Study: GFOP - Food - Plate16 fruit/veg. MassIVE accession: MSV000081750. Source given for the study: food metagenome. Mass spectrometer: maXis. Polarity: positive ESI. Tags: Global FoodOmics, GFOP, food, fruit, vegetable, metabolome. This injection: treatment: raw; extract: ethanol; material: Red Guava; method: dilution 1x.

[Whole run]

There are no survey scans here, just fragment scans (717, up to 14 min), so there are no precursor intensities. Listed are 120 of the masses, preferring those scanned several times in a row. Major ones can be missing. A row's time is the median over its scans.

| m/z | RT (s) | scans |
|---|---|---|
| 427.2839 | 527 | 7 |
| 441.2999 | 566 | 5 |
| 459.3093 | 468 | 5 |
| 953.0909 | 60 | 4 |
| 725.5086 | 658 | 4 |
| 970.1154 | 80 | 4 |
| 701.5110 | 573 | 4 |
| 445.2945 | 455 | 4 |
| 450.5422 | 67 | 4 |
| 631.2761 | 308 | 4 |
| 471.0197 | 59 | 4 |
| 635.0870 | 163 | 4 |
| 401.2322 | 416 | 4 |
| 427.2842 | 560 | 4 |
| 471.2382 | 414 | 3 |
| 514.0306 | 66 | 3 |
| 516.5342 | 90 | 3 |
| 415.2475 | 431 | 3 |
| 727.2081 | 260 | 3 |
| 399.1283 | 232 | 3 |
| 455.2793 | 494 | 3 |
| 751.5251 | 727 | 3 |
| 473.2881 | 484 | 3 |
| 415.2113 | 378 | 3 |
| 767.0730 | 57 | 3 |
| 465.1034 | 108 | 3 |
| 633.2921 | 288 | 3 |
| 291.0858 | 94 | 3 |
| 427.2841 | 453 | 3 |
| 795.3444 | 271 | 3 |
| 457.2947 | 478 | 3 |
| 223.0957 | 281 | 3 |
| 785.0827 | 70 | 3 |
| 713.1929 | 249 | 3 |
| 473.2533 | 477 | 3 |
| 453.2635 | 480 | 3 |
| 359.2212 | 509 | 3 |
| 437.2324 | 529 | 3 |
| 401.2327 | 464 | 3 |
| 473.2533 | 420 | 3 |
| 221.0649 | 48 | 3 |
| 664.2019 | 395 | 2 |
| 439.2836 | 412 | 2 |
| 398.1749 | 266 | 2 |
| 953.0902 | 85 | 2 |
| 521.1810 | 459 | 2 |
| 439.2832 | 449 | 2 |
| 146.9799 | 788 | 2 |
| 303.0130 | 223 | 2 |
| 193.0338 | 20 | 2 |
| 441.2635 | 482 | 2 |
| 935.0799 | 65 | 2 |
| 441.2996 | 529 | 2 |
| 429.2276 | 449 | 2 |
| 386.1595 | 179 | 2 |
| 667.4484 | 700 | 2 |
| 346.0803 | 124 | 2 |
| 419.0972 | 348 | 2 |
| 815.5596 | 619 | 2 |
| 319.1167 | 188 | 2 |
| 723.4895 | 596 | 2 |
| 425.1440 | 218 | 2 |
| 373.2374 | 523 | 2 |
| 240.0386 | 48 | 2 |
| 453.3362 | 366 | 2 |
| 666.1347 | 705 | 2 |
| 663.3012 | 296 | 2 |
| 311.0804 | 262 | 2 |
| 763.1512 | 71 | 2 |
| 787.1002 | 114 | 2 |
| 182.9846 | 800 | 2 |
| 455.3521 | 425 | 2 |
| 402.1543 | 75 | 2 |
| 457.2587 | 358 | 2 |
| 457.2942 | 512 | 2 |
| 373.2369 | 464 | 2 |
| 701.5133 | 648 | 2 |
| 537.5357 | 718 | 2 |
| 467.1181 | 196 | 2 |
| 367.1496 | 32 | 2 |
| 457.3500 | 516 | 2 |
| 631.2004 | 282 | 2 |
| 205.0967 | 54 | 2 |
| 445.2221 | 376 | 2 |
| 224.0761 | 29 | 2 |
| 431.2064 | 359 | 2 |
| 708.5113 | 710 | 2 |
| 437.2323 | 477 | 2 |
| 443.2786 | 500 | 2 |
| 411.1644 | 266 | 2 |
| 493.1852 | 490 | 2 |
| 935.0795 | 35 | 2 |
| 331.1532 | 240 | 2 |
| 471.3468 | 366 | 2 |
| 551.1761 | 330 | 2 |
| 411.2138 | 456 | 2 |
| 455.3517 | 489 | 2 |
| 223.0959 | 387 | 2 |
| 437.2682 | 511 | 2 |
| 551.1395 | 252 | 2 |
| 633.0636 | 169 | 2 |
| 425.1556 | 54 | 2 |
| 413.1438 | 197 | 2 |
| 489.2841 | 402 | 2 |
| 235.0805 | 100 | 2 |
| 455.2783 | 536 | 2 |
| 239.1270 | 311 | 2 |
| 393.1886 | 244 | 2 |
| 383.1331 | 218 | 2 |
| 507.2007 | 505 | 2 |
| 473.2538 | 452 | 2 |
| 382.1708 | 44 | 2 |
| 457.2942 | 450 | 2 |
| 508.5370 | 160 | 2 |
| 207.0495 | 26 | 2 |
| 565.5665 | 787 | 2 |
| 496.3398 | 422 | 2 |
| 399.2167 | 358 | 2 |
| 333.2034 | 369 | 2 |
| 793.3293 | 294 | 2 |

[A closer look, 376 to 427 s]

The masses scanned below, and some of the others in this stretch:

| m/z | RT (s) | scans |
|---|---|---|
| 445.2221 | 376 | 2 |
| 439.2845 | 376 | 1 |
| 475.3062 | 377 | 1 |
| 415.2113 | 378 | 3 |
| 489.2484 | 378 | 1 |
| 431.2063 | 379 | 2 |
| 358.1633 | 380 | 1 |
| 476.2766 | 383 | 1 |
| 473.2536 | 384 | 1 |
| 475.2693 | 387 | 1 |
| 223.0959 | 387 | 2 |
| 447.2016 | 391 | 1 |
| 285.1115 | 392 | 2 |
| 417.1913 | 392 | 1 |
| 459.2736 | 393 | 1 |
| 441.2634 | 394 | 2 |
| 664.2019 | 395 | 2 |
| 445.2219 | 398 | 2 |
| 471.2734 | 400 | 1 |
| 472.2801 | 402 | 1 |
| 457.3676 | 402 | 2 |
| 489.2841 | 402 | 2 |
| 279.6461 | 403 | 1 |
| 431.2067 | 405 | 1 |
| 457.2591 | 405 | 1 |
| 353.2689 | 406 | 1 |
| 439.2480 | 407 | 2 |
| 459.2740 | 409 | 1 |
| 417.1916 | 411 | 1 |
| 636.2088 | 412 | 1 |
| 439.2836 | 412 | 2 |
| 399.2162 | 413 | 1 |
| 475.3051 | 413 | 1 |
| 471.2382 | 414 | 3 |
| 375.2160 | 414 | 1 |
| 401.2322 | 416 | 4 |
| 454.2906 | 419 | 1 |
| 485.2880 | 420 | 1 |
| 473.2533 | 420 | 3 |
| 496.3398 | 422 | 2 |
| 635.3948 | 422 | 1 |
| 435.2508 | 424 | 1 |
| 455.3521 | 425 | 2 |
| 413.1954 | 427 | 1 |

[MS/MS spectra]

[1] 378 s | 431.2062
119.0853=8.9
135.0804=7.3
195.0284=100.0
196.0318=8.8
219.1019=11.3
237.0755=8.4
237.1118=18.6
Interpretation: Ion C24H31O7+, likely [M+H]+ of C24H30O7; structure open. Estimated probability 0.79.
Peaks:
  119.0853: C9H11+
  135.0804: C9H11O+
  195.0284: C9H7O5+
  219.1019: C13H15O3+
  237.0755: C12H13O5+ (loss of C12H18O2)
  237.1118: C13H17O4+ (loss of C11H14O3)

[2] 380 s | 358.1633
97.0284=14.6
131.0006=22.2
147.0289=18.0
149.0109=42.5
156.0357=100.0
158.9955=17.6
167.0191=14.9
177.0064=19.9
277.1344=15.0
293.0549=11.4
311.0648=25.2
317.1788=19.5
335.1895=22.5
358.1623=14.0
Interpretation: Low-mass fragments fit 97.0284 C5H5O2+. No formula scored well. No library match.

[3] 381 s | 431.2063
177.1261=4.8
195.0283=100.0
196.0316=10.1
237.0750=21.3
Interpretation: Ion C24H31O7+, likely [M+H]+ of C24H30O7; structure open. Estimated probability 0.82.
Peaks:
  177.1261: C12H17O+
  195.0283: C9H7O5+
  237.0750: C12H13O5+ (loss of C12H18O2)

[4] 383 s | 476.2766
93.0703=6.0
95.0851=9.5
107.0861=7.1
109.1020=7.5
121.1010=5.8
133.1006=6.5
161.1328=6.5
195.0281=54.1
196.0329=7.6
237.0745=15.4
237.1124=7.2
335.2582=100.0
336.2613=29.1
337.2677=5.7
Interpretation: Level 3: LPE 18:3 | C23H42NO7P | [M+H]+.
Peaks:
  93.0703: C7H9+
  95.0851: C7H11+
  107.0861: C8H11+
  109.1020: C8H13+
  121.1010: C9H13+
  133.1006: C10H13+
  161.1328: C12H17+
  237.1124: C13H17O4+
  335.2582: C21H35O3+ (loss of C2H8NO4P)

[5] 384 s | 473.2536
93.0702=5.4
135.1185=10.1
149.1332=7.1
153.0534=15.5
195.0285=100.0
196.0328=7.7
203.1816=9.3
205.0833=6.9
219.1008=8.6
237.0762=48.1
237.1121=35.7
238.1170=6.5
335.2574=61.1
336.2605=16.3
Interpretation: Ion formula probably C27H37O7+. Estimated probability 0.79.
Peaks:
  93.0702: C7H9+
  153.0534: C8H9O3+
  195.0285: C9H7O5+
  219.1008: C13H15O3+
  237.0762: C12H13O5+
  237.1121: C13H17O4+

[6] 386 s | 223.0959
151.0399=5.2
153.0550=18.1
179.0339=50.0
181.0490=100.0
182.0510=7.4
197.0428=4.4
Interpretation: Ion formula C12H15O4+; adduct and structure open. Estimated probability 1.00.
Peaks:
  153.0550: C8H9O3+ (loss of C4H6O)
  179.0339: C9H7O4+ (loss of C3H8)
  181.0490: C9H9O4+ (loss of C3H6)

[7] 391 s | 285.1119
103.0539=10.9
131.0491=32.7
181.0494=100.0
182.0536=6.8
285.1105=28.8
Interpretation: Level 3: related to the [M+H]+ ion of Pinocembrin, O=C1CC(c2ccccc2)Oc2cc(O)cc(O)c21, with +C2H4 (+28.0313 Da). That gives C17H16O4 ([M+H]+).
Peaks:
  103.0539: C8H7+ (loss of C9H10O4)
  131.0491: C9H7O+ (loss of C8H10O3)
  181.0494: C9H9O4+ (loss of C8H8)
  285.1105: precursor

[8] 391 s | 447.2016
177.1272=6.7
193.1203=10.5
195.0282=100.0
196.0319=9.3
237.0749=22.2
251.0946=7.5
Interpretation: Ion formula probably C24H31O8+. Estimated probability 0.79.
Peaks:
  177.1272: C12H17O+
  195.0282: C9H7O5+
  237.0749: C12H13O5+

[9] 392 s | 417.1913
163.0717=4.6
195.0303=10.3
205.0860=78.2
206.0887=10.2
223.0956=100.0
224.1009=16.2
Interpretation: Ion formula probably C23H29O7+. Estimated probability 0.85.
Peaks:
  205.0860: C12H13O3+
  223.0956: C12H15O4+ (loss of C11H14O3)

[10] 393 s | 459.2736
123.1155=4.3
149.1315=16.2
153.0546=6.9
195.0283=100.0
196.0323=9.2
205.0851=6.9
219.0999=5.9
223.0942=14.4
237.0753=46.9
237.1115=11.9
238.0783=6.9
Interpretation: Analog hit: Macrocarpal B | CC(C)CC(c1c(O)c(C=O)c(O)c(C=O)c1O)C1(C)CCC2C1C1C(CCC2(C)O)C1(C)C | [M+H]+ | delta -14.0157 | -CH2. Likely C27H38O6, observed as [M+H]+. Treat the relationship as a lead only.
Peaks:
  149.1315: C11H17+
  195.0283: C9H7O5+
  237.0753: C12H13O5+

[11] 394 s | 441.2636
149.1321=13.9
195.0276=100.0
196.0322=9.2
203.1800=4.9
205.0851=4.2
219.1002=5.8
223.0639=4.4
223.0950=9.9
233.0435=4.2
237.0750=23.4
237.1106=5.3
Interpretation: Ion C27H37O5+, likely [M+H]+ of C27H36O5; structure open. Estimated probability 0.88.
Chance of each structure:
  CC(C)CC1c2c(O)c(C=O)c(O)c(C=O)c2OC23CCC1(C)C2C1C(CC3C)C1(C)C as [M+H]+, p=0.17
  CCCC1c2c(O)c(C=O)c(O)c(C=O)c2OC2(C)CCC3C(C=C(C)CCC12)C3(C)C as [M+H]+, p=0.16
  CC(C)CC(c1c(O)c(C=O)c(O)c(C=O)c1O)C1CCC(C)(O)C2C1CCC1C2C1(C)C as [M+H-H2O]+, p=0.06
  C=C1CCC2C(C3C1CCC3(C)Cc1c(O)c(C=O)c(O)c(C(=O)CCC)c1O)C2(C)C as [M+H]+, p=0.03
  not listed, p=0.58
Peaks:
  149.1321: C11H17+
  195.0276: C9H7O5+
  203.1800: C15H23+
  205.0851: C12H13O3+
  219.1002: C13H15O3+
  223.0950: C12H15O4+
  233.0435: C12H9O5+
  237.0750: C12H13O5+
  237.1106: C13H17O4+

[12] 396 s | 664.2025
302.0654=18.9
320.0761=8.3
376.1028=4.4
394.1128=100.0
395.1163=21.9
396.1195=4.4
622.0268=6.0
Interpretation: Ranked ion formulas (unconfirmed): C34H34NO13+ 0.21. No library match.

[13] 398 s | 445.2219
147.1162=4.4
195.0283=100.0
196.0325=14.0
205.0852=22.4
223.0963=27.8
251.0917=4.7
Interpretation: Ion formula probably C25H33O7+. Estimated probability 0.51.
Peaks:
  147.1162: C11H15+
  195.0283: C9H7O5+
  205.0852: C12H13O3+
  223.0963: C12H15O4+
  251.0917: C13H15O5+ (loss of C12H18O2)

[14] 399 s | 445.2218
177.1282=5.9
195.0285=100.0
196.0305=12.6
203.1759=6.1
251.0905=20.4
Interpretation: Ion formula probably C25H33O7+. Estimated probability 0.51.
Peaks:
  195.0285: C9H7O5+
  251.0905: C13H15O5+ (loss of C12H18O2)

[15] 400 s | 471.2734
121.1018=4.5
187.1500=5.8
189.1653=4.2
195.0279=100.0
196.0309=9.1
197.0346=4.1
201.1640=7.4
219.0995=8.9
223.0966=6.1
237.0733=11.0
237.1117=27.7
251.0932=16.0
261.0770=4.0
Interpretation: Ion formula C28H39O6+; adduct and structure open. Estimated probability 0.99. Class: Prenol lipids.
Peaks:
  121.1018: C9H13+
  195.0279: C9H7O5+
  201.1640: C15H21+
  223.0966: C12H15O4+
  237.1117: C13H17O4+

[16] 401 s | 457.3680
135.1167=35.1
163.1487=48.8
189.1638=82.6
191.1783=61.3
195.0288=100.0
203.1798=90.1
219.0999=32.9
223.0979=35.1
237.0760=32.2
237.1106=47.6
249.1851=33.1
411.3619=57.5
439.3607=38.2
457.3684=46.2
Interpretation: Ion formula C30H49O3+; adduct and structure open. Estimated probability 1.00. Class: Prenol lipids.
Chance of each structure for C30H48O3 [M+H]+:
  Katonic acid, CC1(C(=O)O)CCC2(C)CCC3(C)C(=CCC4C5(C)CCC(O)C(C)(C)C5CCC43C)C2C1, p=0.07
  Oleanolic acid, CC1(C)CCC2(C(=O)O)CCC3(C)C(=CCC4C5(C)CCC(O)C(C)(C)C5CCC43C)C2C1, p=0.03
  Betulinic Acid, C=C(C)C1CCC2(C(=O)O)CCC3(C)C(CCC4C5(C)CCC(O)C(C)(C)C5CCC43C)C12, p=0.03
  not listed, p=0.87
Peaks:
  135.1167: C10H15+
  163.1487: C12H19+
  189.1638: C14H21+
  191.1783: C14H23+
  203.1798: C15H23+
  249.1851: C16H25O2+
  411.3619: C29H47O+ (loss of CH2O2)
  457.3684: precursor

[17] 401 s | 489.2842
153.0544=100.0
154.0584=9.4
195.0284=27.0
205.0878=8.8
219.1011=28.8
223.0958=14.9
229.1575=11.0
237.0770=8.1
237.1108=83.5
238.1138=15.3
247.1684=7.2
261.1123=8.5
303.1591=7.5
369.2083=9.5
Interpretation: Ion formula C28H41O7+; adduct and structure open. Estimated probability 0.93.
Chance of each structure for C28H40O7 [M+H]+:
  CCCCOc1cc(C2Oc3cc(O)cc(OC)c3CC2O)cc(OCCCC)c1OCCCC, p=0.14
  Bipolahydroquinone C, CC=C(C)C(=O)C(C)c1cc(O)c2c(c1O)OC1(C)CCC3OC(C(C)(C)O)CCC3(C)C1C2O, p=0.07
  not listed, p=0.79
Peaks:
  153.0544: C8H9O3+
  195.0284: C9H7O5+
  219.1011: C13H15O3+
  223.0958: C12H15O4+
  229.1575: C16H21O+
  237.1108: C13H17O4+
  247.1684: C16H23O2+
  261.1123: C15H17O4+
  303.1591: C18H23O4+ (loss of C10H18O3)

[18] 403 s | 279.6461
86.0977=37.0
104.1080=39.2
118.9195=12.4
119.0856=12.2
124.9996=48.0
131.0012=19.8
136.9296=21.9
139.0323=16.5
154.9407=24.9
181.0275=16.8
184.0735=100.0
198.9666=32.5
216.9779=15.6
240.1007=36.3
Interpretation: No formula scored well. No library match.

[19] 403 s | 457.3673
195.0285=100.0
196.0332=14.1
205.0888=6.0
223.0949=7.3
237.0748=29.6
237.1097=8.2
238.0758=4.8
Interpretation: Ion formula C30H49O3+; adduct and structure open. This scan alone may not settle the call. Some main peaks are unassigned, so the spectrum may be mixed.

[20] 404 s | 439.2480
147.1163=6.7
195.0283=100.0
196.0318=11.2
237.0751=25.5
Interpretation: Ion formula probably C27H35O5+. Estimated probability 0.85.
Peaks:
  147.1163: C11H15+
  195.0283: C9H7O5+
  237.0751: C12H13O5+

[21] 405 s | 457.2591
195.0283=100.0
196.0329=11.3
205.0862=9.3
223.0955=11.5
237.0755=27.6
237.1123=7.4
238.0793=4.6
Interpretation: Ion formula probably C27H37O6+. Estimated probability 0.59.
Peaks:
  195.0283: C9H7O5+
  205.0862: C12H13O3+
  223.0955: C12H15O4+
  237.0755: C12H13O5+
  237.1123: C13H17O4+

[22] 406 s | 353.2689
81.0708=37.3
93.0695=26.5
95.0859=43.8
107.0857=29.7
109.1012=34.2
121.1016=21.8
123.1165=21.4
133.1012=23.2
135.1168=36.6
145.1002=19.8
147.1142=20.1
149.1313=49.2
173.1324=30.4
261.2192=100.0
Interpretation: Ion formula C21H37O4+; adduct and structure open. Estimated probability 1.00. Class: Fatty Acyls.
Peaks:
  93.0695: C7H9+
  95.0859: C7H11+
  107.0857: C8H11+
  109.1012: C8H13+
  121.1016: C9H13+
  123.1165: C9H15+
  133.1012: C10H13+
  135.1168: C10H15+
  145.1002: C11H13+
  149.1313: C11H17+
  173.1324: C13H17+

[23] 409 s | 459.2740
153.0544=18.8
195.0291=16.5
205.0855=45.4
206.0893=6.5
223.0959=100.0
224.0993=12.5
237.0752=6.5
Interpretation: Ion formula probably C27H39O6+. Estimated probability 0.55.
Peaks:
  153.0544: C8H9O3+
  195.0291: C9H7O5+
  205.0855: C12H13O3+
  223.0959: C12H15O4+
  237.0752: C12H13O5+

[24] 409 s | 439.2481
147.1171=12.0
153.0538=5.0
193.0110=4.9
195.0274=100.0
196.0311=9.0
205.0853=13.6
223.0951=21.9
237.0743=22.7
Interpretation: Ion formula probably C27H35O5+.

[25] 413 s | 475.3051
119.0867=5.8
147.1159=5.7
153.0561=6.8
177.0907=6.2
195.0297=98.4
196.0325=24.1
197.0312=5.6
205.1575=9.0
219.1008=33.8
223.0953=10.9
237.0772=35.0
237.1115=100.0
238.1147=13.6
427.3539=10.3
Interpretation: Ion formula probably C28H43O6+.

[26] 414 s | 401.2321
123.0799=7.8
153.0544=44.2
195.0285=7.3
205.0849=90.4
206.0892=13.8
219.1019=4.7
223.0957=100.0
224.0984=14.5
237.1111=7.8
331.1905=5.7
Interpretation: Ion formula probably C24H33O5+. Estimated probability 0.66.
Peaks:
  123.0799: C8H11O+
  153.0544: C8H9O3+
  195.0285: C9H7O5+
  205.0849: C12H13O3+ (loss of C12H20O2)
  219.1019: C13H15O3+ (loss of C11H18O2)
  223.0957: C12H15O4+ (loss of C12H18O)
  237.1111: C13H17O4+ (loss of C11H16O)
  331.1905: C20H27O4+ (loss of C4H6O)

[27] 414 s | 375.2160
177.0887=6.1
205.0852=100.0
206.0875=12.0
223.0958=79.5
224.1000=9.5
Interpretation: Ion formula C22H31O5+; adduct and structure open. Estimated probability 0.97.
Peaks:
  205.0852: C12H13O3+ (loss of C10H18O2)
  223.0958: C12H15O4+ (loss of C10H16O)

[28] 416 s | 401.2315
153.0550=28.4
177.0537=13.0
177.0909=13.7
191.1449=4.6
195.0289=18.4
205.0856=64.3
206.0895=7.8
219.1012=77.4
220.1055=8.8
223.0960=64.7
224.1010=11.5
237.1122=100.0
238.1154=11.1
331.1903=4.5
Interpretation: Ion formula probably C24H33O5+. Estimated probability 0.75.
Peaks:
  153.0550: C8H9O3+
  177.0537: C10H9O3+
  177.0909: C11H13O2+
  195.0289: C9H7O5+
  205.0856: C12H13O3+ (loss of C12H20O2)
  219.1012: C13H15O3+ (loss of C11H18O2)
  223.0960: C12H15O4+ (loss of C12H18O)
  237.1122: C13H17O4+ (loss of C11H16O)
  331.1903: C20H27O4+ (loss of C4H6O)

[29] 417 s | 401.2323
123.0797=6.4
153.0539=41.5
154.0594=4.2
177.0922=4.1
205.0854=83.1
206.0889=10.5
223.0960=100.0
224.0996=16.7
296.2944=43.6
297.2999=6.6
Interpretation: Ion formula probably C24H33O5+. Estimated probability 0.66.
Peaks:
  123.0797: C8H11O+
  153.0539: C8H9O3+
  205.0854: C12H13O3+ (loss of C12H20O2)
  223.0960: C12H15O4+ (loss of C12H18O)

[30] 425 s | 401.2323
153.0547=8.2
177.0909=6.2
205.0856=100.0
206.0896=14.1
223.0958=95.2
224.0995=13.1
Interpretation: Ion formula probably C24H33O5+. Estimated probability 0.66.
Peaks:
  153.0547: C8H9O3+
  177.0909: C11H13O2+
  205.0856: C12H13O3+ (loss of C12H20O2)
  223.0958: C12H15O4+ (loss of C12H18O)

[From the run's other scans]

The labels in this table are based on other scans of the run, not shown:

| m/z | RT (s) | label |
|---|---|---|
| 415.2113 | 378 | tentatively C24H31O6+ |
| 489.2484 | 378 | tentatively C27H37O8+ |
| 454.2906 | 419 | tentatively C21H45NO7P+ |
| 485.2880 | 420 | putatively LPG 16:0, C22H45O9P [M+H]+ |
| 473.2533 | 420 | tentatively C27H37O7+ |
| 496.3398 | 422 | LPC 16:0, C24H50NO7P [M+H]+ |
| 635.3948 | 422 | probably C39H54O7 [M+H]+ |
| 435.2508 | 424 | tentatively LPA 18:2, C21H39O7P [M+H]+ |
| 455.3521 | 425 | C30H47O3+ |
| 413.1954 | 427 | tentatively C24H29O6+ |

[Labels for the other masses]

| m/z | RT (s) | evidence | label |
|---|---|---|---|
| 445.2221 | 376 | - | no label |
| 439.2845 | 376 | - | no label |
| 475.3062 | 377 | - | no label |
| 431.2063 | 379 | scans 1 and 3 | probably C24H30O7 [M+H]+ |
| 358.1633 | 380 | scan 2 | no label |
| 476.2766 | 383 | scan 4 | LPE 18:3, C23H42NO7P [M+H]+ |
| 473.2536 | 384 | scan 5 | tentatively C27H37O7+ |
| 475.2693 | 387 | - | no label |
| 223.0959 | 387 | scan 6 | C12H15O4+ |
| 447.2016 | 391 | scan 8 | tentatively C24H31O8+ |
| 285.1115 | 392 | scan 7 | probably C17H16O4 [M+H]+ |
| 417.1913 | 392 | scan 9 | tentatively C23H29O7+ |
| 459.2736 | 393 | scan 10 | probably C27H38O6 [M+H]+ |
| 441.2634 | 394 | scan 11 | probably C27H36O5 [M+H]+ |
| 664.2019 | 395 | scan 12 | no label |
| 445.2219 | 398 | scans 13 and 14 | tentatively C25H33O7+ |
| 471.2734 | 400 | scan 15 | C28H39O6+ |
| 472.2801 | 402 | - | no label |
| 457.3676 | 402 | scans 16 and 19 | C30H49O3+ |
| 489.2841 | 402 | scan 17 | C28H41O7+ |
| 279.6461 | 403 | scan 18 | no label |
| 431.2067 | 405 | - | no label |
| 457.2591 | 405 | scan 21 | tentatively C27H37O6+ |
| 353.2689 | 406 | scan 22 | C21H37O4+ |
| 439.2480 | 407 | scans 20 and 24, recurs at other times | tentatively C27H35O5+ (perhaps background, or a peak's tail) |
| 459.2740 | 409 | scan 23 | tentatively C27H39O6+ |
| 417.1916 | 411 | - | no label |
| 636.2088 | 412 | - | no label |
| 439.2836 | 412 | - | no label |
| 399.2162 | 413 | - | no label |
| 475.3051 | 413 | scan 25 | tentatively C28H43O6+ |
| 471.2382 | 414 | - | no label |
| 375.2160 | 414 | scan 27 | C22H31O5+ |
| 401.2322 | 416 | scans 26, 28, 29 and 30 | tentatively C24H33O5+ |